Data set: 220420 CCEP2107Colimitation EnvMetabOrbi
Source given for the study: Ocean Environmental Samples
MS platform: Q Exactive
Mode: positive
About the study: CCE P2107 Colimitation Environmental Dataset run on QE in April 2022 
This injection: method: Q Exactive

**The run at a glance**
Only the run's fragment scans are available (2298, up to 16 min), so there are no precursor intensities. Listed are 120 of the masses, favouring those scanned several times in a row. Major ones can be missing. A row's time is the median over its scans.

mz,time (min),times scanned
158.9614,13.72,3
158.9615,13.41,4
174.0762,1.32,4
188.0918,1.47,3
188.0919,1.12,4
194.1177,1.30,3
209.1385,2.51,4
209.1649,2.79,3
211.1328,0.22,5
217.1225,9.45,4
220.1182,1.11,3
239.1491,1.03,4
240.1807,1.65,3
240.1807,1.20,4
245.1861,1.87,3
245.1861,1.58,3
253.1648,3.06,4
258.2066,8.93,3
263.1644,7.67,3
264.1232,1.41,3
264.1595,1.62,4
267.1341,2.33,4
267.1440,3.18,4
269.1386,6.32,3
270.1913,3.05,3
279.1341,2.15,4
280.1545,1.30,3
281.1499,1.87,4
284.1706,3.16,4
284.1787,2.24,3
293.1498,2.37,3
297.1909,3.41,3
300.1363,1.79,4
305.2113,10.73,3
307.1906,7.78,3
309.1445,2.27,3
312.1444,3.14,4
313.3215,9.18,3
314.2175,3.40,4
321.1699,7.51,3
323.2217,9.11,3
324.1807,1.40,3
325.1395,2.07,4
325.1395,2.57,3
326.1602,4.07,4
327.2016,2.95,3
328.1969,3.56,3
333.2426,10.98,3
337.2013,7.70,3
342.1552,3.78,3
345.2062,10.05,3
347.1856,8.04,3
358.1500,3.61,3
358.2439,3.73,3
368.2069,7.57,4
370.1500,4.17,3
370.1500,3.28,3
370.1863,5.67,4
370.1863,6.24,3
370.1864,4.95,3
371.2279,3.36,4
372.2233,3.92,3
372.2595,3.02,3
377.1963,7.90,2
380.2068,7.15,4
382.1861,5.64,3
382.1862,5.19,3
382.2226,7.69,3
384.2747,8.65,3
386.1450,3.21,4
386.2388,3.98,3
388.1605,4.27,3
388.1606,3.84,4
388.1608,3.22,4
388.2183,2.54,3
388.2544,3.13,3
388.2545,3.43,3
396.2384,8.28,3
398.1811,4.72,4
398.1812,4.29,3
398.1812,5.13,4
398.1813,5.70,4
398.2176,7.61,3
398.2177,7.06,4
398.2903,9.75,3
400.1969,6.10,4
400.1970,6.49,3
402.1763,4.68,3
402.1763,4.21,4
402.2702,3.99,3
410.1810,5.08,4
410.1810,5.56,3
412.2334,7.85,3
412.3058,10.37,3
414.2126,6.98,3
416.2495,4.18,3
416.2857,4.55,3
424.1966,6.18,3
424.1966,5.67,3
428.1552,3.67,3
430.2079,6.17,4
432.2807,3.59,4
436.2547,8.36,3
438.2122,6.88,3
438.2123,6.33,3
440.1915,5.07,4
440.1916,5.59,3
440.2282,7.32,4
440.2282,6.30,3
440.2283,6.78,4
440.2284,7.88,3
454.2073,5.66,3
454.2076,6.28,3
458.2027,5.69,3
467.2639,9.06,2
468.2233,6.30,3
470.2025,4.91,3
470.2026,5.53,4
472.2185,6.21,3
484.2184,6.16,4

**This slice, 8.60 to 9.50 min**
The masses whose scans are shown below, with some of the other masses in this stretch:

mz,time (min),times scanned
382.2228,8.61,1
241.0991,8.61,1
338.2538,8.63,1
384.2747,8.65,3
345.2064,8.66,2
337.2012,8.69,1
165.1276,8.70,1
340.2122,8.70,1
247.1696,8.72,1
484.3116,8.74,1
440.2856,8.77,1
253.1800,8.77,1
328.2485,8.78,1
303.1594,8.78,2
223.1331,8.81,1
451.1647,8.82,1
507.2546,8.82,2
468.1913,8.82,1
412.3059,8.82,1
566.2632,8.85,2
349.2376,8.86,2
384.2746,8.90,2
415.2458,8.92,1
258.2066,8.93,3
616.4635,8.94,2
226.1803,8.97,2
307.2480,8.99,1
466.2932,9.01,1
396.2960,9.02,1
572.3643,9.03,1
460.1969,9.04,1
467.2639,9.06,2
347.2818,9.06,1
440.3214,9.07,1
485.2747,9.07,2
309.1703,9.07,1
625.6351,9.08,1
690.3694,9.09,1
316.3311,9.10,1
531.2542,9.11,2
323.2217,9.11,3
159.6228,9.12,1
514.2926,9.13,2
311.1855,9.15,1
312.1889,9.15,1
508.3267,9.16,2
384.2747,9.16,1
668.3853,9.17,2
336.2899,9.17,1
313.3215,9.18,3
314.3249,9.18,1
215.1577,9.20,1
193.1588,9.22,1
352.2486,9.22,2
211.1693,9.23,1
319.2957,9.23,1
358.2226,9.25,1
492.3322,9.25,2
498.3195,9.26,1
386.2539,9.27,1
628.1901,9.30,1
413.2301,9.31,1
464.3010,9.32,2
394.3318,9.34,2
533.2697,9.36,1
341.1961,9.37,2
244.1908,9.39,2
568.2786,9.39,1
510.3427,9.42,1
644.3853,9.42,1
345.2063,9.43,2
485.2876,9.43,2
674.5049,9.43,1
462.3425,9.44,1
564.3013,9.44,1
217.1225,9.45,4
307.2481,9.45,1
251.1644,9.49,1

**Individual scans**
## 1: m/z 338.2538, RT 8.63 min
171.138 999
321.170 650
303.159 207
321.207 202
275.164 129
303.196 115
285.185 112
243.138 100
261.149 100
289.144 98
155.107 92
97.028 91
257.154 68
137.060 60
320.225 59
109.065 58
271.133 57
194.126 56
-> Best ion formula, uncertain: C16H36NO6+. Some main peaks are unassigned, so the spectrum may be mixed.

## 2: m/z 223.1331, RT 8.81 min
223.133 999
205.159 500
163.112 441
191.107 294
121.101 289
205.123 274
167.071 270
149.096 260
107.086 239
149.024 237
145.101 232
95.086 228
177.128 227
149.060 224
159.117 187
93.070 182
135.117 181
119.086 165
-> Ion formula C13H19O3+; adduct and structure open.
Fragment ions:
  93.070 C7H9+
  95.086 C7H11+
  107.086 C8H11+
  119.086 C9H11+
  121.101 C9H13+
  135.117 C10H15+ (C3H4O3 lost)
  145.101 C11H13+ (C2H6O3 lost)
  149.060 C9H9O2+ (C4H10O lost)
  149.096 C10H13O+ (C3H6O2 lost)
  159.117 C12H15+ (CH2O2 + H2O lost)
  163.112 C11H15O+ (C2H4O2 lost)
  167.071 C9H11O3+ (C4H8 lost)
  177.128 C12H17O+ (CH2O2 lost)
  191.107 C12H15O2+ (CH4O lost)
  205.123 C13H17O2+ (H2O lost)
  223.133 precursor

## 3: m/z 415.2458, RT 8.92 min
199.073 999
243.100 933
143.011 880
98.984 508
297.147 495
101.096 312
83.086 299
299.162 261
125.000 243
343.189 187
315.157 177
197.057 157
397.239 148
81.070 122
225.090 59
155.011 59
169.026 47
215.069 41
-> C18H39O8P, [M+H]+: CCCCOCCOP(=O)(OCCOCCCC)OCCOCCC(C)O or an isomer (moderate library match).
Fragment ions:
  81.070 C6H9+
  83.086 C6H11+
  98.984 H4O4P+
  101.096 C6H13O+
  125.000 C2H6O4P+
  143.011 C2H8O5P+
  155.011 C3H8O5P+
  169.026 C4H10O5P+
  197.057 C6H14O5P+
  199.073 C6H16O5P+
  215.069 C6H16O6P+
  225.090 C8H18O5P+
  243.100 C8H20O6P+
  297.147 C12H26O6P+
  299.162 C12H28O6P+
  315.157 C12H28O7P+
  343.189 C14H32O7P+ (C4H8O lost)

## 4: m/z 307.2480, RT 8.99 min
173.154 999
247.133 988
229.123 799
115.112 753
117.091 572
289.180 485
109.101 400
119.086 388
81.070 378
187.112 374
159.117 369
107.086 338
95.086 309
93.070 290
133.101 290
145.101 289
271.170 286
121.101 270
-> Ion C16H35O5+, likely [M+H]+ of C16H34O5; structure open.
Fragment ions:
  81.070 C6H9+
  93.070 C7H9+
  95.086 C7H11+
  107.086 C8H11+
  109.101 C8H13+
  115.112 C7H15O+
  117.091 C6H13O2+
  119.086 C9H11+
  121.101 C9H13+
  133.101 C10H13+
  145.101 C11H13+
  159.117 C12H15+
  173.154 C10H21O2+
Structure candidates for C16H34O5 [M+H]+, most likely first:
  0.09 CCCCOCC(C)OCC(C)OCC(C)OCC(C)O
  0.04 2-[2-[2-(2-butoxypropoxy)propoxy]propoxy]propan-1-ol, CCCCOC(C)COC(C)COC(C)COC(C)CO
  0.87 not listed

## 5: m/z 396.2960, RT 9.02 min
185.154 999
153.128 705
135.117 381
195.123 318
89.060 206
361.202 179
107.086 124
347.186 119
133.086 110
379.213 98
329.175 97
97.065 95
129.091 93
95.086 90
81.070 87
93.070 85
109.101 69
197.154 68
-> Ion C19H42NO7+, likely [M+NH4]+ of C19H38O7; structure open.
Fragment ions:
  81.070 C6H9+
  89.060 C4H9O2+
  93.070 C7H9+
  95.086 C7H11+
  97.065 C6H9O+
  107.086 C8H11+
  109.101 C8H13+
  129.091 C7H13O2+
  133.086 C6H13O3+
  135.117 C10H15+
  153.128 C10H17O+
  185.154 C11H21O2+
  195.123 C8H19O5+
  197.154 C12H21O2+

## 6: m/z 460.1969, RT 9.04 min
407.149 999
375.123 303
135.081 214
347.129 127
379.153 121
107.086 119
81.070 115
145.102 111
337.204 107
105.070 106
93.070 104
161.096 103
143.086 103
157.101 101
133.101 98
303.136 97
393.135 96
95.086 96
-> Ion C24H30NO8+, likely [M+NH4]+ of C24H26O8; structure open.
Fragment ions:
  81.070 C6H9+
  93.070 C7H9+
  95.086 C7H11+
  105.070 C8H9+
  107.086 C8H11+
  133.101 C10H13+
  135.081 C9H11O+
  143.086 C11H11+
  145.102 C11H13+
  157.101 C12H13+
  161.096 C11H13O+
  337.204 C22H27NO2+•
  347.129 C22H19O4+
  375.123 C23H19O5+
  393.135 C23H21O6+
  407.149 C24H23O6+ (2 H2O + NH3 lost)

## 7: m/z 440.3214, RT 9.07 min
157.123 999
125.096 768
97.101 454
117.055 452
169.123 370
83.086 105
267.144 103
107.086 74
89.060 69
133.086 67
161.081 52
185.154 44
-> Best ion formula, uncertain: C21H46NO8+. The call may need more than this one scan.
Fragment ions:
  83.086 C6H11+
  89.060 C4H9O2+
  97.101 C7H13+
  107.086 C8H11+
  117.055 C5H9O3+
  125.096 C8H13O+
  133.086 C6H13O3+
  157.123 C9H17O2+
  161.081 C7H13O4+
  169.123 C10H17O2+
  185.154 C11H21O2+
  267.144 C11H23O7+

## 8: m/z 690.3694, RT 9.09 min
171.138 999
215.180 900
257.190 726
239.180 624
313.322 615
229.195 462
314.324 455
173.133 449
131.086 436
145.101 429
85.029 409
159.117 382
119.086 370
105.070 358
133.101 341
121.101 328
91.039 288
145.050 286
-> Ion formula C33H56NO14+; adduct and structure open. Likely class: Glycerolipids.
Fragment ions:
  85.029 C4H5O2+
  91.039 C3H7O3+
  105.070 C8H9+
  119.086 C9H11+
  121.101 C9H13+
  131.086 C10H11+
  133.101 C10H13+
  145.050 C6H9O4+
  145.101 C11H13+
  159.117 C12H15+
  171.138 C10H19O2+
  173.133 C13H17+
  215.180 C16H23+
  229.195 C17H25+
  239.180 C18H23+
  257.190 C18H25O+

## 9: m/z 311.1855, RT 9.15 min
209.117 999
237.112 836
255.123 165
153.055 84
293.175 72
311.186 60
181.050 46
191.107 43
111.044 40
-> Ion C17H27O5+, likely [M+H]+ of C17H26O5; structure open.
Fragment ions:
  111.044 C6H7O2+
  153.055 C8H9O3+
  181.050 C9H9O4+
  191.107 C12H15O2+
  209.117 C12H17O3+
  237.112 C13H17O4+ (C4H10O lost)
  255.123 C13H19O5+ (C4H8 lost)
  293.175 C17H25O4+ (H2O lost)
  311.186 precursor

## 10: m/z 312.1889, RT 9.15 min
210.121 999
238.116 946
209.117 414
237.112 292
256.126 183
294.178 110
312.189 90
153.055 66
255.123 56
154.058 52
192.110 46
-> Best ion formula, uncertain: C17H27O5+. The selected precursor is its M+1 isotope peak.

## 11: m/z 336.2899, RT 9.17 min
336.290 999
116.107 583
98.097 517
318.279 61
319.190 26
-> Ion C21H38NO2+, likely [M+H]+ of C21H37NO2; structure open.
Fragment ions:
  98.097 C6H12N+
  116.107 C6H14NO+
  318.279 C21H36NO+ (H2O lost)
  336.290 precursor

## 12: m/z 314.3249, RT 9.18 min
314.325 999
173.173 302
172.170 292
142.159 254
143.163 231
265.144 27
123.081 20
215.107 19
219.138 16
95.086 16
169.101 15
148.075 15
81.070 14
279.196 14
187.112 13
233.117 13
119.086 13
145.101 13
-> Ion C19H41N2O+, likely [M+H]+ of C19H40N2O; structure open. The selected precursor is its M+1 isotope peak.

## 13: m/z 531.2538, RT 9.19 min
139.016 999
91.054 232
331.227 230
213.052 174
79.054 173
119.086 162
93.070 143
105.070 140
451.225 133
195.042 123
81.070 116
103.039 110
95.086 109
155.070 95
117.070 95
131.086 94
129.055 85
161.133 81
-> By mass alone: 161.133 C12H17+, 155.070 C8H11O3+, 131.086 C10H11+, 129.055 C6H9O3+, 119.086 C9H11+, 117.070 C9H9+, 105.070 C8H9+, 103.039 C4H7O3+, 95.086 C7H11+, 93.070 C7H9+, 91.054 C7H7+, 81.070 C6H9+, 79.054 C6H7+. Commonly read as 91.054 (benzyl or tropylium), though other structures fit. Formula: undetermined. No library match.

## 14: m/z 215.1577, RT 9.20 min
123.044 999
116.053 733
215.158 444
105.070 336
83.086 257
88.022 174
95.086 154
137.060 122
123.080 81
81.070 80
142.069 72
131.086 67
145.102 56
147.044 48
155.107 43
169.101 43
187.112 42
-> Ion C11H23N2S+, likely [M+H]+ of C11H22N2S; structure open.
Fragment ions:
  81.070 C6H9+
  83.086 C6H11+
  88.022 C3H6NS+
  95.086 C7H11+
  105.070 C8H9+
  116.053 C5H10NS+ (C6H13N lost)
  142.069 C7H12NS+ (C4H11N lost)
  215.158 precursor

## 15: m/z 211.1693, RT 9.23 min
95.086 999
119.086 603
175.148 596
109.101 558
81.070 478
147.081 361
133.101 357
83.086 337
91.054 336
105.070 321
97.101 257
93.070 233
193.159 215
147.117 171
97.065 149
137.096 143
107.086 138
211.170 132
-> Ion formula C13H23O2+; adduct and structure open.
Fragment ions:
  81.070 C6H9+
  83.086 C6H11+
  91.054 C7H7+
  93.070 C7H9+
  95.086 C7H11+
  97.065 C6H9O+
  97.101 C7H13+
  105.070 C8H9+
  107.086 C8H11+
  109.101 C8H13+
  133.101 C10H13+
  137.096 C9H13O+ (C4H10O lost)
  147.117 C11H15+
  175.148 C13H19+ (2 H2O lost)
  193.159 C13H21O+ (H2O lost)
  211.170 precursor

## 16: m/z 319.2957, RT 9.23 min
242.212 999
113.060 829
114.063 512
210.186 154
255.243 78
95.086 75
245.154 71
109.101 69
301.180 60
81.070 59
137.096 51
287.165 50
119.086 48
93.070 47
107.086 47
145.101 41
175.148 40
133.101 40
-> By mass alone: 113.060 C6H9O2+, 109.101 C8H13+, 95.086 C7H11+, 81.070 C6H9+. Formula: undetermined. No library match.

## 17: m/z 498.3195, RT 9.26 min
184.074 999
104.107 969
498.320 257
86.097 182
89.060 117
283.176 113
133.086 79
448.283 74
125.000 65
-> A weak lead: LPC 15:0;O, C23H48NO8P, [M+H]+.
Fragment ions:
  86.097 C5H12N+
  89.060 C4H9O2+
  104.107 C5H14NO+
  125.000 C2H6O4P+
  133.086 C6H13O3+
  184.074 C5H15NO4P+
  448.283 C22H43NO6P+
  498.320 precursor

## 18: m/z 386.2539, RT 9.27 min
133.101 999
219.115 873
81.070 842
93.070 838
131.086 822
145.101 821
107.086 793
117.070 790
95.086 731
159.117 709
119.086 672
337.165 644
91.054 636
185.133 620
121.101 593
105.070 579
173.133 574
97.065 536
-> Ion C20H36NO6+, likely [M+NH4]+ of C20H32O6; structure open.
Fragment ions:
  81.070 C6H9+
  91.054 C7H7+
  93.070 C7H9+
  95.086 C7H11+
  97.065 C6H9O+
  105.070 C8H9+
  107.086 C8H11+
  117.070 C9H9+
  119.086 C9H11+
  121.101 C9H13+
  131.086 C10H11+
  133.101 C10H13+
  145.101 C11H13+
  159.117 C12H15+
  173.133 C13H17+
  185.133 C14H17+

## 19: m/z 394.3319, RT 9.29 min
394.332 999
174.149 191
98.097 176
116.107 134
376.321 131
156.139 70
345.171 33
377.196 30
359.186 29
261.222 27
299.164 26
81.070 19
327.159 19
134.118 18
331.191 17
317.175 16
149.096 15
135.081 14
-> Ion C24H44NO3+, likely [M+H]+ of C24H43NO3; structure open.
Fragment ions:
  81.070 C6H9+
  98.097 C6H12N+
  116.107 C6H14NO+
  134.118 C6H16NO2+
  135.081 C9H11O+
  149.096 C10H13O+
  156.139 C9H18NO+
  174.149 C9H20NO2+
  261.222 C18H29O+
  376.321 C24H42NO2+ (H2O lost)
  394.332 precursor

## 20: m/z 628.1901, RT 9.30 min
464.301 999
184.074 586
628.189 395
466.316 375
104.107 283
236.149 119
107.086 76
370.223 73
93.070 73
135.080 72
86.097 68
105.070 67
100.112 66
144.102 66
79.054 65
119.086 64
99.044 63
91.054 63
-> By mass alone: 144.102 C7H14NO2+, 135.080 C9H11O+, 119.086 C9H11+, 107.086 C8H11+, 105.070 C8H9+, 104.107 C5H14NO+, 100.112 C6H14N+, 99.044 C5H7O2+, 93.070 C7H9+, 91.054 C7H7+, 86.097 C5H12N+, 79.054 C6H7+. Commonly read as 104.107 (choline), though other structures fit. Formula: undetermined. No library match.

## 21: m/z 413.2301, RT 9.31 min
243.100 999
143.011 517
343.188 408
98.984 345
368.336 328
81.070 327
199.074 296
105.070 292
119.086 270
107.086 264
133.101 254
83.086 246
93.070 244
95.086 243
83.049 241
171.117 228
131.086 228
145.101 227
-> By mass alone: 171.117 C13H15+, 145.101 C11H13+, 133.101 C10H13+, 131.086 C10H11+, 119.086 C9H11+, 107.086 C8H11+, 105.070 C8H9+, 95.086 C7H11+, 93.070 C7H9+, 83.086 C6H11+, 83.049 C5H7O+, 81.070 C6H9+. Tentative formulas, best first: C18H38O8P+, score 0.26. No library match.

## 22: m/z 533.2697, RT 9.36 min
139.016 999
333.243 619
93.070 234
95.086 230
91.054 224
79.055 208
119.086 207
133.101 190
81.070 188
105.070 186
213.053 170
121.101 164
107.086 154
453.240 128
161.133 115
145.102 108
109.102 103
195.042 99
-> By mass alone: 161.133 C12H17+, 145.102 C11H13+, 133.101 C10H13+, 121.101 C9H13+, 119.086 C9H11+, 109.102 C8H13+, 107.086 C8H11+, 105.070 C8H9+, 95.086 C7H11+, 93.070 C7H9+, 91.054 C7H7+, 81.070 C6H9+, 79.055 C6H7+. Commonly read as 91.054 (benzyl or tropylium), though other structures fit. Tentative formulas, best first: C26H46O7PS+, score 0.10. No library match.

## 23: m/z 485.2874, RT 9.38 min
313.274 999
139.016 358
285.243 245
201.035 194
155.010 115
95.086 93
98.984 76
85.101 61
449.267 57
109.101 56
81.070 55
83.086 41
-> A weak lead: LPG 16:0, C22H45O9P, [M+H]+.
Fragment ions:
  81.070 C6H9+
  83.086 C6H11+
  85.101 C6H13+
  95.086 C7H11+
  98.984 H4O4P+
  109.101 C8H13+
  139.016 C3H8O4P+
  155.010 C3H8O5P+
  285.243 C17H33O3+
  313.274 C19H37O3+
  449.267 C22H42O7P+ (2 H2O lost)

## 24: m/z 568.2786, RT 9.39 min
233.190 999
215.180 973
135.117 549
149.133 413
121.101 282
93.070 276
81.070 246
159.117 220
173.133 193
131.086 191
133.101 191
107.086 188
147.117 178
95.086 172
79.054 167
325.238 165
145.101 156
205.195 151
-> A weak lead: SQMG 16:3, C25H42O11S, [M+NH4]+.
Fragment ions:
  79.054 C6H7+
  81.070 C6H9+
  93.070 C7H9+
  95.086 C7H11+
  107.086 C8H11+
  121.101 C9H13+
  131.086 C10H11+
  133.101 C10H13+
  135.117 C10H15+
  145.101 C11H13+
  147.117 C11H15+
  149.133 C11H17+
  159.117 C12H15+
  173.133 C13H17+
  205.195 C15H25+
  215.180 C16H23+
  233.190 C16H25O+
  325.238 C19H33O4+

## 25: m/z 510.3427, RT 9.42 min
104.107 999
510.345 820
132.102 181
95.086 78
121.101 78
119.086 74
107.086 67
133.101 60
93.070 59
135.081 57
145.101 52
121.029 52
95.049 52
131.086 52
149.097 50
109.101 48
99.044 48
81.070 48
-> Likely LDGCC 18:4, CCC=CCC=CCC=CCC=CCCCCC(=O)OCC(O)COC(OCC[N+](C)(C)C)C(=O)[O-] or a close isomer (C28H47NO7, [M+H]+).
Fragment ions:
  81.070 C6H9+
  93.070 C7H9+
  95.049 C6H7O+
  95.086 C7H11+
  99.044 C5H7O2+
  104.107 C5H14NO+
  107.086 C8H11+
  109.101 C8H13+
  119.086 C9H11+
  121.029 C7H5O2+
  121.101 C9H13+
  131.086 C10H11+
  132.102 C6H14NO2+
  133.101 C10H13+
  135.081 C9H11O+
  145.101 C11H13+
  149.097 C10H13O+
  510.345 precursor

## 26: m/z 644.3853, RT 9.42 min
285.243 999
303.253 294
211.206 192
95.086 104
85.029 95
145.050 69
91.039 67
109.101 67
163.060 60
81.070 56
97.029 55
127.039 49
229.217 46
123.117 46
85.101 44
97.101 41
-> Best ion formula, uncertain: C29H58NO14+.
Fragment ions:
  81.070 C6H9+
  85.029 C4H5O2+
  85.101 C6H13+
  91.039 C3H7O3+
  95.086 C7H11+
  97.029 C5H5O2+
  97.101 C7H13+
  109.101 C8H13+
  123.117 C9H15+
  127.039 C6H7O3+
  145.050 C6H9O4+
  163.060 C6H11O5+
  211.206 C14H27O+
  229.217 C14H29O2+
  285.243 C17H33O3+
  303.253 C17H35O4+

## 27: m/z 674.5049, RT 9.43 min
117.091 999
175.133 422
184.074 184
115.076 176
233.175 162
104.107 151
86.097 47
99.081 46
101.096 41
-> Likely PPG (11), CC(O)COC(C)COC(C)COC(C)COC(C)COC(C)COC(C)COC(C)COC(C)COC(C)COC(C)CO or a close isomer (C33H68O12, [M+NH4]+).
Fragment ions:
  99.081 C6H11O+
  101.096 C6H13O+
  115.076 C6H11O2+
  117.091 C6H13O2+
  175.133 C9H19O3+
  233.175 C12H25O4+
Structure candidates for C33H68O12 [M+NH4]+, most likely first:
  0.43 PPG (11), CC(O)COC(C)COC(C)COC(C)COC(C)COC(C)COC(C)COC(C)COC(C)COC(C)COC(C)CO
  0.57 not listed

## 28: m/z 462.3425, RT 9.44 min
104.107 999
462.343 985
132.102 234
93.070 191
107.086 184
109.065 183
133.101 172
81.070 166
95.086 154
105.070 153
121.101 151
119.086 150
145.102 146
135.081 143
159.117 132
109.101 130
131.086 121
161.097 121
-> Best ion formula, uncertain: C24H48NO7+. This ion alone may not settle the call.
Fragment ions:
  81.070 C6H9+
  93.070 C7H9+
  95.086 C7H11+
  104.107 C5H14NO+
  105.070 C8H9+
  107.086 C8H11+
  109.065 C7H9O+
  109.101 C8H13+
  119.086 C9H11+
  121.101 C9H13+
  131.086 C10H11+
  132.102 C6H14NO2+
  133.101 C10H13+
  135.081 C9H11O+
  145.102 C11H13+
  159.117 C12H15+
  161.097 C11H13O+
  462.343 precursor

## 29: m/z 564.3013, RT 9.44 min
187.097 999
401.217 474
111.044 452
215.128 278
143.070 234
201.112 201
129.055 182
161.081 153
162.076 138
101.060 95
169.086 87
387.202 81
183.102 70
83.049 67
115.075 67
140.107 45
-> Ion C26H46NO12+, likely [M+NH4]+ of C26H42O12; structure open.
Fragment ions:
  83.049 C5H7O+
  101.060 C5H9O2+
  111.044 C6H7O2+
  115.075 C6H11O2+
  129.055 C6H9O3+
  143.070 C7H11O3+
  161.081 C7H13O4+
  162.076 C6H12NO4+
  169.086 C9H13O3+
  183.102 C10H15O3+
  187.097 C9H15O4+
  201.112 C10H17O4+
  215.128 C11H19O4+
  387.202 C19H31O8+
  401.217 C20H33O8+

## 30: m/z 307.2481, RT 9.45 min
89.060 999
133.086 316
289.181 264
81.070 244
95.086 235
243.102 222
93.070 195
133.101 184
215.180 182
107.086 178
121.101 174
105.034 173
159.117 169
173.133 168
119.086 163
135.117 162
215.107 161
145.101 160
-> Ion C16H35O5+, likely [M+H]+ of C16H34O5; structure open.
Fragment ions:
  81.070 C6H9+
  89.060 C4H9O2+
  93.070 C7H9+
  95.086 C7H11+
  107.086 C8H11+
  119.086 C9H11+
  121.101 C9H13+
  133.086 C6H13O3+
  133.101 C10H13+
  135.117 C10H15+
  145.101 C11H13+
  159.117 C12H15+

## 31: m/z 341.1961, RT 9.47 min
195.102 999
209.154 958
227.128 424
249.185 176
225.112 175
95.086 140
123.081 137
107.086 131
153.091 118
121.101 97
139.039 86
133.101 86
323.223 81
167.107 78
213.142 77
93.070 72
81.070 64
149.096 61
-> Ion C18H29O6+, likely [M+H]+ of C18H28O6; structure open.
Fragment ions:
  81.070 C6H9+
  93.070 C7H9+
  95.086 C7H11+
  107.086 C8H11+
  121.101 C9H13+
  123.081 C8H11O+
  133.101 C10H13+
  139.039 C7H7O3+
  149.096 C10H13O+
  153.091 C9H13O2+
  167.107 C10H15O2+
  195.102 C11H15O3+
  209.154 C13H21O2+
  225.112 C12H17O4+
  227.128 C12H19O4+
  249.185 C16H25O2+ (C2H4O4 lost)

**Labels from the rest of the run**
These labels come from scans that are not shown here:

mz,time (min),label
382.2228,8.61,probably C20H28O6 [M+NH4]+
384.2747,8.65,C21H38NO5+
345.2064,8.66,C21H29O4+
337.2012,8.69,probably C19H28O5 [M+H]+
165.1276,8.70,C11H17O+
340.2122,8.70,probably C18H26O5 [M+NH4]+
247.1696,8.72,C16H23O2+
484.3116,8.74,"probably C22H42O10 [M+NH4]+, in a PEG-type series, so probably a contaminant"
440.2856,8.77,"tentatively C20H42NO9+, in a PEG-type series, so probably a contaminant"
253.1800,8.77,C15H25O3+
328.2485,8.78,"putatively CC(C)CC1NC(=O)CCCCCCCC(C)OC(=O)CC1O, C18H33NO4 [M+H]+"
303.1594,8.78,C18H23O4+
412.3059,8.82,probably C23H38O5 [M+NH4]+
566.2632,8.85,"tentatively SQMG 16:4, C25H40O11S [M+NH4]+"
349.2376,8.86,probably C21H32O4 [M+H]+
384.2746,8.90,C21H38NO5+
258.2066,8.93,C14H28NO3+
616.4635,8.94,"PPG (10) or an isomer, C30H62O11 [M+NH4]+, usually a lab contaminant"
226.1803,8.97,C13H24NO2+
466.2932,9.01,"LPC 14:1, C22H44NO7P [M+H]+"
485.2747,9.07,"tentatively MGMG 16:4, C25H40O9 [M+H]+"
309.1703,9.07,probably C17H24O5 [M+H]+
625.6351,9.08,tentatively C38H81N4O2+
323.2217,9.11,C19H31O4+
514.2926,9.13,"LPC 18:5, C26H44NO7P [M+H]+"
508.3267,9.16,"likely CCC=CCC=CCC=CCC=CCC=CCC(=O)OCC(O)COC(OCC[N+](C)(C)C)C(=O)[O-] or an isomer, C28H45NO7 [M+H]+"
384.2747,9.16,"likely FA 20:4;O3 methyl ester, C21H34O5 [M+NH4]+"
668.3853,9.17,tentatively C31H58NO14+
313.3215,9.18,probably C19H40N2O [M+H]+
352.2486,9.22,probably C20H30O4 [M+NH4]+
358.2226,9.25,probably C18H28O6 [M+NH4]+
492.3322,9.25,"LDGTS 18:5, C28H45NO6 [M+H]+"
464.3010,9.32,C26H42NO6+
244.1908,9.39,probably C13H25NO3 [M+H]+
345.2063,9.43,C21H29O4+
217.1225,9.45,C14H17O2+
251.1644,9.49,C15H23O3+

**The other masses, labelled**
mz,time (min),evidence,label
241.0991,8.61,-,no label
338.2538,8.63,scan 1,tentatively C16H36NO6+ (the spectrum may be mixed)
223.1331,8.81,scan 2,C13H19O3+
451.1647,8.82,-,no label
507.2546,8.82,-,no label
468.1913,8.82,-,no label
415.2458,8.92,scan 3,"tentatively CCCCOCCOP(=O)(OCCOCCCC)OCCOCCC(C)O or an isomer, C18H39O8P [M+H]+, usually a lab contaminant"
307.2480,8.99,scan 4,probably C16H34O5 [M+H]+
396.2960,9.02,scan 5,probably C19H38O7 [M+NH4]+
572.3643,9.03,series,"probably a PEG-type polymer or detergent, one of a series with steps of C2H4O"
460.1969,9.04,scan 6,probably C24H26O8 [M+NH4]+
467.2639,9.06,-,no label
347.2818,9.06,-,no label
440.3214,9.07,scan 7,tentatively C21H46NO8+
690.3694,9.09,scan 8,C33H56NO14+
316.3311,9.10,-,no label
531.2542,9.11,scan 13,no label
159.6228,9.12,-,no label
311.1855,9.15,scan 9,probably C17H26O5 [M+H]+
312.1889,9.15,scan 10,perhaps an isotope peak of C17H27O5+
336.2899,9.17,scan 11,probably C21H37NO2 [M+H]+
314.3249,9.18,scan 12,perhaps an isotope peak of C19H41N2O+
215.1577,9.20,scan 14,probably C11H22N2S [M+H]+
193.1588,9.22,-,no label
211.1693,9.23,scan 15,C13H23O2+
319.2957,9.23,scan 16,no label
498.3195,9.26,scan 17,"tentatively LPC 15:0;O, C23H48NO8P [M+H]+"
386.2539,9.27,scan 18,probably C20H32O6 [M+NH4]+
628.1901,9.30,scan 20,no label
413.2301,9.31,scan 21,no label
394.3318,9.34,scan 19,probably C24H43NO3 [M+H]+
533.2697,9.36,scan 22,no label
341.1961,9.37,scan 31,probably C18H28O6 [M+H]+
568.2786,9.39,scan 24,"tentatively SQMG 16:3, C25H42O11S [M+NH4]+"
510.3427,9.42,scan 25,"likely LDGCC 18:4 or an isomer, C28H47NO7 [M+H]+"
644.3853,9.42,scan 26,tentatively C29H58NO14+
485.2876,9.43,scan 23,"tentatively LPG 16:0, C22H45O9P [M+H]+"
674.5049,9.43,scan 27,"likely PPG (11) or an isomer, C33H68O12 [M+NH4]+, usually a lab contaminant"
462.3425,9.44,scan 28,tentatively C24H48NO7+
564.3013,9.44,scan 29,probably C26H42O12 [M+NH4]+
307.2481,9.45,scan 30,probably C16H34O5 [M+H]+